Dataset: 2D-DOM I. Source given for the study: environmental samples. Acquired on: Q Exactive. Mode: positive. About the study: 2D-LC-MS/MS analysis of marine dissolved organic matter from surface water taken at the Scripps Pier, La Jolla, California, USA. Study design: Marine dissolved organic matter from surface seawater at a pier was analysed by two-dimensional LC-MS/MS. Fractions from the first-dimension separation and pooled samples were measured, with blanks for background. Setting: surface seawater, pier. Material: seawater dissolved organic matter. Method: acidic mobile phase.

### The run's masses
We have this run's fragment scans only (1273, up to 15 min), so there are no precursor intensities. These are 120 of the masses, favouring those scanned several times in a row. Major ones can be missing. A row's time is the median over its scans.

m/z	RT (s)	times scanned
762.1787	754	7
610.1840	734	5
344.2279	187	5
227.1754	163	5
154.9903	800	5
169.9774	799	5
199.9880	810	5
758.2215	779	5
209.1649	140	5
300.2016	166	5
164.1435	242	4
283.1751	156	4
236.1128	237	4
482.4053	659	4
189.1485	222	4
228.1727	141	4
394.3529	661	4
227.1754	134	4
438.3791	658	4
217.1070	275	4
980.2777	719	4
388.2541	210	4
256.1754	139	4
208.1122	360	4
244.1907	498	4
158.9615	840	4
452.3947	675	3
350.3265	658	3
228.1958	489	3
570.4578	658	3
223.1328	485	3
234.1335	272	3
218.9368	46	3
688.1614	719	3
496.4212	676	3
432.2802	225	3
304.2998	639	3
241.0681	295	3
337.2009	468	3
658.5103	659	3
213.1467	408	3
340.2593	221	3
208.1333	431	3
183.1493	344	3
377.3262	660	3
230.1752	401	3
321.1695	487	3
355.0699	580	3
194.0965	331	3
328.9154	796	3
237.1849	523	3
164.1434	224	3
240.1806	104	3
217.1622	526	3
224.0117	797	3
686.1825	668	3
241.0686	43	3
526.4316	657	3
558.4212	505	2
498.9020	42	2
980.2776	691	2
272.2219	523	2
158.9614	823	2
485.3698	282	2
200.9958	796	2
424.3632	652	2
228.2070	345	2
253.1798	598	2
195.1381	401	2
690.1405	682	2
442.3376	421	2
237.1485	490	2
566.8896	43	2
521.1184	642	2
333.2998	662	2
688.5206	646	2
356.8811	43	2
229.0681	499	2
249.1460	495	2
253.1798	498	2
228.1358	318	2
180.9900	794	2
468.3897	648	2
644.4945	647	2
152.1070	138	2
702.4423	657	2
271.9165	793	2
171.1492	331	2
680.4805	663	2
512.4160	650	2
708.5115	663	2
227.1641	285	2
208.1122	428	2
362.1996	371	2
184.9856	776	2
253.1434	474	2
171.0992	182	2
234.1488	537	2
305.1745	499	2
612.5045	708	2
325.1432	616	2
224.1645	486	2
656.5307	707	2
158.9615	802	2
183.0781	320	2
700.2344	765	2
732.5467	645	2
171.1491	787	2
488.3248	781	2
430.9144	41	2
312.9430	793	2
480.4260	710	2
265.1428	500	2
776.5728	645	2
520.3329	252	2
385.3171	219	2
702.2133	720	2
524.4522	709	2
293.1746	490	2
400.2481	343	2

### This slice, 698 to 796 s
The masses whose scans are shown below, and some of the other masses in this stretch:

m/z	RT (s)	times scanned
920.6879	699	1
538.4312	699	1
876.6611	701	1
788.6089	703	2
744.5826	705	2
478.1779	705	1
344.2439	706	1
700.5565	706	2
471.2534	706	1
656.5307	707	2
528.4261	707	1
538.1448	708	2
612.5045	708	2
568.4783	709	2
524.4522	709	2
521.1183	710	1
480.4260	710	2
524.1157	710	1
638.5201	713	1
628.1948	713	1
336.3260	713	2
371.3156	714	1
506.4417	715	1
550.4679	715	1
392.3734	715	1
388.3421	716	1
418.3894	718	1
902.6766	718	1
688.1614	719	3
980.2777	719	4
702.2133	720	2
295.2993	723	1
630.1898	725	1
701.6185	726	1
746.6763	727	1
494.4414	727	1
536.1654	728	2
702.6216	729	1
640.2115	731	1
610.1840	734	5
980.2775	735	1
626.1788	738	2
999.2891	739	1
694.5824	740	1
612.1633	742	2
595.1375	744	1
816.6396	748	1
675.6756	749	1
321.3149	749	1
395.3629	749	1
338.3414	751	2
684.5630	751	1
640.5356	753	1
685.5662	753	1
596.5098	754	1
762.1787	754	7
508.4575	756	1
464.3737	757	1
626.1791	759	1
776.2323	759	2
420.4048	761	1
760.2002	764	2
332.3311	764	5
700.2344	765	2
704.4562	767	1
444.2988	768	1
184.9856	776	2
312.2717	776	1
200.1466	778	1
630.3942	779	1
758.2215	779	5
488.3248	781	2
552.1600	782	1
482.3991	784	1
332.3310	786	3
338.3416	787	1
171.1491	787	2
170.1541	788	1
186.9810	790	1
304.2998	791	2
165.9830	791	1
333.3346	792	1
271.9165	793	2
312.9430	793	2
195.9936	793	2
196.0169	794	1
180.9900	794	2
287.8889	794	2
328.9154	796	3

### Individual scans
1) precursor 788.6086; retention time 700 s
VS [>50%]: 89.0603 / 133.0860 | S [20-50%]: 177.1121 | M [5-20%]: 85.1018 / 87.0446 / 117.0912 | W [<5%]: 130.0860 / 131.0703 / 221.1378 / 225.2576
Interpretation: Tentatively CCCCCCCCCCCCCCCCOCCOCCOCCOCCOCCOCCOCCOCCOCCOCCOCCOCCO or a related isomer (C40H82O13, [M+NH4]+). Class: Organooxygen compounds.
Candidates for C40H82O13 [M+NH4]+, with the chance of each:
- CCCCCCCCCCCCCCCCOCCOCCOCCOCCOCCOCCOCCOCCOCCOCCOCCOCCO (0.38)
- CCCCCCCCC(CCCCCC)COCCOCCOCCOCCOCCOCCOCCOCCOCCOCCOCCOCCO (0.05)
- CCCCCCCCCCCCC(CC)COCCOCCOCCOCCOCCOCCOCCOCCOCCOCCOCCOCCO (0.04)
- other (0.53)

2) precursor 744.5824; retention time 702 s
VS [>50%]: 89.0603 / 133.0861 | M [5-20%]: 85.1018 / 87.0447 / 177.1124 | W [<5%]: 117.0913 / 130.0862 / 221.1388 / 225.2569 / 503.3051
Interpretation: Tentatively CCCCCCCCCCCCCCCCOCCOCCOCCOCCOCCOCCOCCOCCOCCOCCOCCO or a related isomer (C38H78O12, [M+NH4]+). Class: Organooxygen compounds.

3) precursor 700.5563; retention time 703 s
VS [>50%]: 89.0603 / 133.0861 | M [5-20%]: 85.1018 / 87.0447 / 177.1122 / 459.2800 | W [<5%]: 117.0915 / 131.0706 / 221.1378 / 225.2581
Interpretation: C36H78NO11+; most likely C36H74O11 as [M+NH4]+. No structure assigned. Class: Organooxygen compounds.
Candidates for C36H74O11 [M+NH4]+, with the chance of each:
- CCCCCCCCCCCCCCCCOCCOCCOCCOCCOCCOCCOCCOCCOCCOCCO (0.50)
- other (0.50)

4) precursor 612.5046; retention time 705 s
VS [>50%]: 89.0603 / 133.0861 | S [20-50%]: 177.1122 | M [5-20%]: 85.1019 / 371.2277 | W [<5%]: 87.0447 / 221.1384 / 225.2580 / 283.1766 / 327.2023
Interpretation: C32H70NO9+; most likely C32H66O9 as [M+NH4]+. No structure assigned.
Candidates for C32H66O9 [M+NH4]+, with the chance of each:
- CCCCCCCCCCCCCCCCOCCOCCOCCOCCOCCOCCOCCOCCO (0.49)
- CCCCCCCCCCCCCCC(C)OCCOCCOCCOCCOCCOCCOCCOCCO (in silico) (0.03)
- other (0.48)

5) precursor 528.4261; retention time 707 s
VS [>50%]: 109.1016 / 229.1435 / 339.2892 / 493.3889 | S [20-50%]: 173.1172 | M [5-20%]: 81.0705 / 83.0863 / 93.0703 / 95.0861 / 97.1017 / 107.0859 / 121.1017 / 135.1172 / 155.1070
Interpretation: C30H58NO6+; most likely C30H54O6 as [M+NH4]+. No structure assigned.

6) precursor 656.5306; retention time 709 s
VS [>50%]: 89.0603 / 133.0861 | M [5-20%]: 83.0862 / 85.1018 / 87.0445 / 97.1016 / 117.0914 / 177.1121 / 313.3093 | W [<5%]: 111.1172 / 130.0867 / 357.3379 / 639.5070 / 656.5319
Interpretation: Tentatively CCCCCCCCCCCCCCCCOCCOCCOCCOCCOCCOCCOCCOCCOCCO or a related isomer (C34H70O10, [M+NH4]+). Class: Organooxygen compounds.

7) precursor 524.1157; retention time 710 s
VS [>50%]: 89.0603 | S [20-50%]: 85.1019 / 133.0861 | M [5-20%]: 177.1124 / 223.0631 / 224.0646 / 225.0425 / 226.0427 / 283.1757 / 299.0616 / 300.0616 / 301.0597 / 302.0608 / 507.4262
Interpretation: Low-mass fragments fit 133.0861 C6H13O3+, 89.0603 C4H9O2+, 85.1019 C6H13+. Formula: undetermined. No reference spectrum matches.

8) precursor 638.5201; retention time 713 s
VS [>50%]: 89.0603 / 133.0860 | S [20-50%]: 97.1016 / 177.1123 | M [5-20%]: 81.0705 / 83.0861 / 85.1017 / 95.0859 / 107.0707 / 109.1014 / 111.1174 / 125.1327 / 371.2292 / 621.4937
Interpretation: Tentatively CCCCCCCCC=CCCCCCCCCOCCOCCOCCOCCOCCOCCOCCOCCO or a related isomer (C34H68O9, [M+NH4]+).

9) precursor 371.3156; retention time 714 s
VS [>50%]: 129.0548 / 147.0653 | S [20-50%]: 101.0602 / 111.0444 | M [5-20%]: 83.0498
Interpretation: Putatively Di(2-ethylhexyl) adipate (C22H42O4, [M+H]+): CCCCC(CC)COC(=O)CCCCC(=O)OCC(CC)CCCC. (Lipids and lipid-like molecules / Fatty Acyls)

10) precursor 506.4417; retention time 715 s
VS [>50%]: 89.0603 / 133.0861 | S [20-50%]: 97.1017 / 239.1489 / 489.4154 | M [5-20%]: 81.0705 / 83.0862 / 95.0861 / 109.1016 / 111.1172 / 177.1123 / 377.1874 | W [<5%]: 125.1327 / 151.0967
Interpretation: C28H60NO6+; most likely C28H56O6 as [M+NH4]+. No structure assigned. Class: Organooxygen compounds.
Candidates for C28H56O6 [M+NH4]+, with the chance of each:
- CCCCCCCCC=CCCCCCCCCOCCOCCOCCOCCOCCO (0.49)
- other (0.51)

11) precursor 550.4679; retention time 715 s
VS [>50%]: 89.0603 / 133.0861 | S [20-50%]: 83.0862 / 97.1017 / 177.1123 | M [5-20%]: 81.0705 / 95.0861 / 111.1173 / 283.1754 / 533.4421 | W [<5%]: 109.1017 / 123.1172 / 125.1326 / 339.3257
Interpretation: Precursor loses NH3 to 533.4421. Tentatively CCCCCCCCC=CCCCCCCCCOCCOCCOCCOCCOCCOCCO or a related isomer (C30H60O7, [M+NH4]+).

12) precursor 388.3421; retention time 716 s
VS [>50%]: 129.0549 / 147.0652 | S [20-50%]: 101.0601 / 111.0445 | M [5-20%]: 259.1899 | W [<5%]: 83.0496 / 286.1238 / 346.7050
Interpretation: Appears at about the same time as scan 9, and together they fit one molecule, C22H42O4, as [M+H]+ there and [M+NH4]+ here. So this ion is probably C22H46NO4+.

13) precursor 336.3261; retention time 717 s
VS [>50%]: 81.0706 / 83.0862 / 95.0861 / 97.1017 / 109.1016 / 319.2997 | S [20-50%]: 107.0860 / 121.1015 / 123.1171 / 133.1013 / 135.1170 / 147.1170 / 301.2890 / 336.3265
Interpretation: C22H42NO+; most likely C22H41NO as [M+H]+. No structure assigned.

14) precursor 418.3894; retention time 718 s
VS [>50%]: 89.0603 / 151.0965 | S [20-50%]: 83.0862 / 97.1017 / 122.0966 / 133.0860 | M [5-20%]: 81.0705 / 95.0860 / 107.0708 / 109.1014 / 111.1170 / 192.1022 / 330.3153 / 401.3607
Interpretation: Ion formula C24H52NO4+; adduct and structure open.

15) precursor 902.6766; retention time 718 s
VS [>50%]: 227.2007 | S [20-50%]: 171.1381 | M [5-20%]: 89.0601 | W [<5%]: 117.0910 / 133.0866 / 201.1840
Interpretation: Low-mass fragments fit 171.1381 C10H19O2+, 89.0601 C4H9O2+. Formula: undetermined. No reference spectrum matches.

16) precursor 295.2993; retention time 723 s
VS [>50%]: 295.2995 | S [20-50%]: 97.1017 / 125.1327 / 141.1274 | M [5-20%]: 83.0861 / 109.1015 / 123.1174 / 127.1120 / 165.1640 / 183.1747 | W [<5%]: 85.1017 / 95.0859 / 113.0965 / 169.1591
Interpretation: Ion formula C20H39O+; adduct and structure open.

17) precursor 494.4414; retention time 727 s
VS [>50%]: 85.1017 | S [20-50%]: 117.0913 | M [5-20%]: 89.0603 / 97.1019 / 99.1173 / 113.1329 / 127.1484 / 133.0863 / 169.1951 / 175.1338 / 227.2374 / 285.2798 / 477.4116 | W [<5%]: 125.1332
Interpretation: C27H60NO6+; most likely C27H56O6 as [M+NH4]+. No structure assigned. Class: Organooxygen compounds.
Candidates for C27H56O6 [M+NH4]+, with the chance of each:
- CCCCCCCCCCCCOCC(C)OCC(C)OCC(C)OCC(C)OCC(C)O (in silico) (0.20)
- CCCCCCCCCCCCOC(C)COC(C)COC(C)COC(C)COC(C)CO (0.07)
- other (0.73)

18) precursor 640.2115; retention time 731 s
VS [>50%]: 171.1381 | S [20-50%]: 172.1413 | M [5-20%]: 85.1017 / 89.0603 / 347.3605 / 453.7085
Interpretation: Low-mass fragments fit 171.1381 C10H19O2+, 89.0603 C4H9O2+, 85.1017 C6H13+. Formula: undetermined. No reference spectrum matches.

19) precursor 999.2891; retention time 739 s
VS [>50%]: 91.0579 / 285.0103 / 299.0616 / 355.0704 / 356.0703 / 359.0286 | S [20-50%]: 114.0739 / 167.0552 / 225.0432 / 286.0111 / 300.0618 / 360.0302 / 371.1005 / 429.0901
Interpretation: Reads as siloxane background ion.

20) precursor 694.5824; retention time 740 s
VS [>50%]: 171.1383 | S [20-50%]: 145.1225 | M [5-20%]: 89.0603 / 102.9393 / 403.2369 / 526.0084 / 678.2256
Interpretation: Best ion formula, uncertain: C38H80NO9+.

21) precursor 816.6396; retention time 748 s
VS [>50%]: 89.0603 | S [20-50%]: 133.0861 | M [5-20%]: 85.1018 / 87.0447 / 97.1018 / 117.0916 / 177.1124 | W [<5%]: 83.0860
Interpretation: C42H90NO13+; most likely C42H86O13 as [M+NH4]+. No structure assigned.

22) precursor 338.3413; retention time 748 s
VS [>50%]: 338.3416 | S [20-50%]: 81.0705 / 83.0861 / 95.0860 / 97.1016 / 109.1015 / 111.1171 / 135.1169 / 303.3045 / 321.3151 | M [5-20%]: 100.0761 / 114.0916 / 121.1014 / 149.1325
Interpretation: Ion formula C22H44NO+; adduct and structure open. Class: Fatty Acyls. May be an in-source fragment.

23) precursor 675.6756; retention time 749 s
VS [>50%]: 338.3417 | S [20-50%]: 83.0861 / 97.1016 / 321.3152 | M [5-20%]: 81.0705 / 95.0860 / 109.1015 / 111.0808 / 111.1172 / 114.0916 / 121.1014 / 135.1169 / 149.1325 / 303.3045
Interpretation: Ion formula C44H87N2O2+; adduct and structure open. Class: Fatty Acyls.

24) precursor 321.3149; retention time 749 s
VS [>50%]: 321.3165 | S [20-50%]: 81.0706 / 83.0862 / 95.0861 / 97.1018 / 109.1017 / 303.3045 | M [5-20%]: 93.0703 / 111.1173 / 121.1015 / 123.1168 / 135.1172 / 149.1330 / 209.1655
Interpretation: Ion formula C22H41O+; adduct and structure open. Class: Fatty Acyls. May be an in-source fragment.

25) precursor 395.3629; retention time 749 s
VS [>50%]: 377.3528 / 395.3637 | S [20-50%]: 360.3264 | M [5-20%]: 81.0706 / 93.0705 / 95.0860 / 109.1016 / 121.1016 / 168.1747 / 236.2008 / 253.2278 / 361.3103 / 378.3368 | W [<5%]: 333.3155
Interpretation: Ion formula C24H47N2O2+; adduct and structure open.

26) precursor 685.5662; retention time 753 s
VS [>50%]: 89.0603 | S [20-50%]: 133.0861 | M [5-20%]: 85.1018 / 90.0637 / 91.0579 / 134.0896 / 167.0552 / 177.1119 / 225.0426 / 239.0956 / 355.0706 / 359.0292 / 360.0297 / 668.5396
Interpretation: Best ion formula, uncertain: C36H78NO10+. What was isolated is the M+1 isotope of that ion.

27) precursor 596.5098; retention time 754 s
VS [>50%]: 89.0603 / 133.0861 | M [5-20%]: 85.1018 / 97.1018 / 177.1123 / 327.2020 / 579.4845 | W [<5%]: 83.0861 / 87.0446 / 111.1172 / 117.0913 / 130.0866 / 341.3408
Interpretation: C32H70NO8+; most likely C32H66O8 as [M+NH4]+. No structure assigned. Class: Organooxygen compounds.
Candidates for C32H66O8 [M+NH4]+, with the chance of each:
- CCCCCCCCCCCCCCCCCCOCCOCCOCCOCCOCCOCCOCCO (0.51)
- other (0.49)

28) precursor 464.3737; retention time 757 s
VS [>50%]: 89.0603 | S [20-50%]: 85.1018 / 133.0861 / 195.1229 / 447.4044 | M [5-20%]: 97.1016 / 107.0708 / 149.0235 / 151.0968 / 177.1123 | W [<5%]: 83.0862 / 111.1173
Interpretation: Low-mass fragments fit 151.0968 C6H15O4+, 133.0861 C6H13O3+, 107.0708 C4H11O3+, 89.0603 C4H9O2+, 85.1018 C6H13+. Formula: undetermined. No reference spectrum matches.

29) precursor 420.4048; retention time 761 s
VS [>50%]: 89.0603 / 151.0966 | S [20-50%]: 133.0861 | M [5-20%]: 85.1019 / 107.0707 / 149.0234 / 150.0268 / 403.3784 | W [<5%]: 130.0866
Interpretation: C24H54NO4+; most likely C24H50O4 as [M+NH4]+. No structure assigned.
Candidates for C24H50O4 [M+NH4]+, with the chance of each:
- 2-[2-(2-octadecoxyethoxy)ethoxy]ethanol, CCCCCCCCCCCCCCCCCCOCCOCCOCCO (0.43)
- CC(C)CCCCCCCCCCCCCCCOCCOCCOCCO (in silico) (0.08)
- other (0.49)

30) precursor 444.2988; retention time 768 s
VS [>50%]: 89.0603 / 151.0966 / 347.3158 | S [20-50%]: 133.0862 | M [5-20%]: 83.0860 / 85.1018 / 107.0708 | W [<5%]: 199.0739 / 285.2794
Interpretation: Likely 2-[2-(2-tetradecoxyethoxy)ethoxy]ethyl hydrogen sulfate, CCCCCCCCCCCCCCOCCOCCOCCOS(=O)(=O)O or a close isomer (C20H42O7S, [M+NH4]+). Class: Organic sulfuric acids and derivatives.

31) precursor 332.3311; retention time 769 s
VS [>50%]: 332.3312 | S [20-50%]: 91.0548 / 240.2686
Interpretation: Likely Benzyl-dimethyl-tetradecylammonium, CCCCCCCCCCCCCC[N+](C)(C)Cc1ccccc1 or a close isomer (C23H42N, [M]+). Class: Benzene and substituted derivatives.

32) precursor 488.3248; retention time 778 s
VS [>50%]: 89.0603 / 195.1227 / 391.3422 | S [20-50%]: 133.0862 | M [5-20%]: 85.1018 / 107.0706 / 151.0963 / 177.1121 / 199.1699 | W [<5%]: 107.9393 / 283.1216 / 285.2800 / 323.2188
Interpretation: Likely CCCCCCCCCCCCCCOCCOCCOCCOCCOS(=O)(=O)O or a close isomer (C22H46O8S, [M+NH4]+). Class: Organic sulfuric acids and derivatives.

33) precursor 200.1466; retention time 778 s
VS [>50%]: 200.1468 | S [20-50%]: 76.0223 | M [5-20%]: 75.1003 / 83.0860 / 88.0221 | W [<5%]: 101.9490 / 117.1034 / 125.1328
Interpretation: C11H22NS+; most likely C11H21NS as [M+H]+. No structure assigned.

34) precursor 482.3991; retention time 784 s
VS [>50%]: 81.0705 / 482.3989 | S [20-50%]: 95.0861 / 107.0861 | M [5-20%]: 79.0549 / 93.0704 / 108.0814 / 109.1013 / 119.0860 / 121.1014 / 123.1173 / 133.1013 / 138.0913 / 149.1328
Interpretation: Ion formula C32H52NO2+; adduct and structure open. A better scan would help confirm this.

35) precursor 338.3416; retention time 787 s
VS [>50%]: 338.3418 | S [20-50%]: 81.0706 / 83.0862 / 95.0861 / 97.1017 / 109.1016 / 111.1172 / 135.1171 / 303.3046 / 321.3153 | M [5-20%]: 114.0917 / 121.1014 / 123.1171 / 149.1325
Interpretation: C22H44NO+; most likely C22H43NO as [M+H]+. No structure assigned. Class: Fatty Acyls.

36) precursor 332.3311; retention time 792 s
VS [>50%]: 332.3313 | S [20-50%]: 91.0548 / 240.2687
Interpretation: Ion formula C23H42N+; adduct and structure open.

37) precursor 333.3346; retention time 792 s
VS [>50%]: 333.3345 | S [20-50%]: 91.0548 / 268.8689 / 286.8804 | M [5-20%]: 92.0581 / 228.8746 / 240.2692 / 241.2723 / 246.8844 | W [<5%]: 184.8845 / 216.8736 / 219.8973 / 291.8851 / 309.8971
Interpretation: Ion formula C23H42N+; adduct and structure open. What was isolated is the M+1 isotope of that ion.

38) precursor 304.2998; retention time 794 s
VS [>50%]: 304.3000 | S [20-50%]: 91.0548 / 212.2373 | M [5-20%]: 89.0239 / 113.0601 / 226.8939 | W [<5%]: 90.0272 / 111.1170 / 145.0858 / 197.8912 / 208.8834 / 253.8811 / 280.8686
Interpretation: Benzododecinium, CCCCCCCCCCCC[N+](C)(C)Cc1ccccc1 or a close isomer (C21H38N, [M]+). A better scan would help confirm this.

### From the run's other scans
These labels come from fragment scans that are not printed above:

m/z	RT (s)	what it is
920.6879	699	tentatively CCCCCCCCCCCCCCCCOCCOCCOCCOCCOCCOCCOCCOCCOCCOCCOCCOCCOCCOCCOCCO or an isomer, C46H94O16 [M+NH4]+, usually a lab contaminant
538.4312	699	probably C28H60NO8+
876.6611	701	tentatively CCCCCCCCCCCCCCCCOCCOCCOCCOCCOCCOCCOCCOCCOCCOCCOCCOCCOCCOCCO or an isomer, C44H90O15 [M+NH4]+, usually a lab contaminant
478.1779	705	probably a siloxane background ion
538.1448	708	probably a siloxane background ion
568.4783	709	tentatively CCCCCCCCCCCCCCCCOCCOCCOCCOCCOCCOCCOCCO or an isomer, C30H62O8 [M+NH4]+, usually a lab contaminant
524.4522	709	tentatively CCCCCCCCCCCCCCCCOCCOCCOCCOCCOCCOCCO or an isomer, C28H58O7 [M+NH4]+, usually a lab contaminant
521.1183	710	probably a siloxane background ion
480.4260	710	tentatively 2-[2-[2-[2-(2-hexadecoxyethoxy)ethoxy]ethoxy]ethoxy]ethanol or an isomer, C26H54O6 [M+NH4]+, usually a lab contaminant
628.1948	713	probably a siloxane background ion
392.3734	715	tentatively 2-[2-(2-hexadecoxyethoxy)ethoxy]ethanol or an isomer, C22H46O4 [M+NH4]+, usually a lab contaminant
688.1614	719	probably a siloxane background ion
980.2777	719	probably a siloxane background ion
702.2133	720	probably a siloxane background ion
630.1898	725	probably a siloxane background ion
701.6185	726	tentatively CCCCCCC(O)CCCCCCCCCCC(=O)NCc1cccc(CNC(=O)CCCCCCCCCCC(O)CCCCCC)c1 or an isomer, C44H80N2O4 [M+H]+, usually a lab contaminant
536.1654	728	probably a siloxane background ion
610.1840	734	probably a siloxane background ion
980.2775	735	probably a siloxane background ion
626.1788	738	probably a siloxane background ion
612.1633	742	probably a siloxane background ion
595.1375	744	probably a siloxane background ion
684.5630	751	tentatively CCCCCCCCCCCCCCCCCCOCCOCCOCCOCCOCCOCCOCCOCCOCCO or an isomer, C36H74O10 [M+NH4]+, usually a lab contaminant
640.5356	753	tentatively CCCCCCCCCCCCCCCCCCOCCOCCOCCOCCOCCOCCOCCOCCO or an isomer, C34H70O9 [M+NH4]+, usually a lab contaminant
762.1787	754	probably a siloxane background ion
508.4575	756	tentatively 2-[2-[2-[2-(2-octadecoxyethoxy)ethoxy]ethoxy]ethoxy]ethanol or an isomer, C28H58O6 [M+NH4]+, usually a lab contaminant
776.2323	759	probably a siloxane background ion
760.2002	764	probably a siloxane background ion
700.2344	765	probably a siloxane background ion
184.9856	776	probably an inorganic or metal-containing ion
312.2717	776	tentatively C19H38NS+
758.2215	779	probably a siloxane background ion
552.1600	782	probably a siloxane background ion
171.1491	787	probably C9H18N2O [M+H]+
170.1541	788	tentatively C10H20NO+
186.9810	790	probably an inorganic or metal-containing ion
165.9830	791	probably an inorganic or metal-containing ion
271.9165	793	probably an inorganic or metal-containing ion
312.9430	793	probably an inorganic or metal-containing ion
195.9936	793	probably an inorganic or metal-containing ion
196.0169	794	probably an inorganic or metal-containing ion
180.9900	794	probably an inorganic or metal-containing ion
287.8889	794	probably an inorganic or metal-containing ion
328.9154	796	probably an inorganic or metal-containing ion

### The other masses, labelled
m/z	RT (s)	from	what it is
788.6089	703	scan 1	tentatively CCCCCCCCCCCCCCCCOCCOCCOCCOCCOCCOCCOCCOCCOCCOCCOCCOCCO or an isomer, C40H82O13 [M+NH4]+, usually a lab contaminant
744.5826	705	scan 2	tentatively CCCCCCCCCCCCCCCCOCCOCCOCCOCCOCCOCCOCCOCCOCCOCCOCCO or an isomer, C38H78O12 [M+NH4]+, usually a lab contaminant
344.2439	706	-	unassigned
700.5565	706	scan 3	probably C36H74O11 [M+NH4]+, in a PEG-type series, so probably a contaminant
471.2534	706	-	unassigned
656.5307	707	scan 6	tentatively CCCCCCCCCCCCCCCCOCCOCCOCCOCCOCCOCCOCCOCCOCCO or an isomer, C34H70O10 [M+NH4]+, usually a lab contaminant
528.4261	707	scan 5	probably C30H54O6 [M+NH4]+
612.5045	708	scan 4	probably C32H66O9 [M+NH4]+, in a PEG-type series, so probably a contaminant
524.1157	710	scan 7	unassigned
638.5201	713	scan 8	tentatively CCCCCCCCC=CCCCCCCCCOCCOCCOCCOCCOCCOCCOCCOCCO or an isomer, C34H68O9 [M+NH4]+, usually a lab contaminant
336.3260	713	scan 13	probably C22H41NO [M+H]+
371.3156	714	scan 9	putatively Di(2-ethylhexyl) adipate, C22H42O4 [M+H]+, usually a lab contaminant
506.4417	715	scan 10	probably C28H56O6 [M+NH4]+
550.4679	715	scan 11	tentatively CCCCCCCCC=CCCCCCCCCOCCOCCOCCOCCOCCOCCO or an isomer, C30H60O7 [M+NH4]+, usually a lab contaminant
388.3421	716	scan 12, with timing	probably [M+NH4]+ of the molecule that gives 371.3156 (putatively Di(2-ethylhexyl) adipate), usually a lab contaminant
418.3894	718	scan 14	C24H52NO4+
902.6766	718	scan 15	unassigned
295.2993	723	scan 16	C20H39O+
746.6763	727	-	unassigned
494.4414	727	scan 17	probably C27H56O6 [M+NH4]+
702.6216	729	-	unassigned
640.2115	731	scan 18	unassigned
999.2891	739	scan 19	probably a siloxane background ion
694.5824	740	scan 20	tentatively C38H80NO9+
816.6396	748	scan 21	probably C42H86O13 [M+NH4]+, in a PEG-type series, so probably a contaminant
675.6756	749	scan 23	C44H87N2O2+
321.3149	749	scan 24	C22H41O+
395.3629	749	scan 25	C24H47N2O2+
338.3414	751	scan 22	C22H44NO+
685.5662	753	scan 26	perhaps an isotope peak of C36H78NO10+
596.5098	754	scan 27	probably C32H66O8 [M+NH4]+, in a PEG-type series, so probably a contaminant
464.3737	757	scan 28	unassigned
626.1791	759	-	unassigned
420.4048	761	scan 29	probably C24H50O4 [M+NH4]+, in a PEG-type series, so probably a contaminant
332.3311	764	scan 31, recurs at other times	likely Benzyl-dimethyl-tetradecylammonium or an isomer, C23H42N [M]+, usually a lab contaminant (perhaps background, or a peak's tail)
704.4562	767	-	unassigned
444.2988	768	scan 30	likely 2-[2-(2-tetradecoxyethoxy)ethoxy]ethyl hydrogen sulfate or an isomer, C20H42O7S [M+NH4]+, usually a lab contaminant
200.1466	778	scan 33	probably C11H21NS [M+H]+
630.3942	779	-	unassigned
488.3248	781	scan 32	likely CCCCCCCCCCCCCCOCCOCCOCCOCCOS(=O)(=O)O or an isomer, C22H46O8S [M+NH4]+, usually a lab contaminant
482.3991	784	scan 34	probably C32H52NO2+
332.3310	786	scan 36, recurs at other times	C23H42N+ (perhaps background, or a peak's tail)
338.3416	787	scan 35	probably C22H43NO [M+H]+
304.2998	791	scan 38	likely Benzododecinium or an isomer, C21H38N [M]+, usually a lab contaminant
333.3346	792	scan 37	perhaps an isotope peak of C23H42N+

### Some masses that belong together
- At 714 s, 2 masses probably come from one molecule, putatively Di(2-ethylhexyl) adipate (C22H42O4), usually a lab contaminant: 371.3156 [M+H]+ and 388.3421 [M+NH4]+.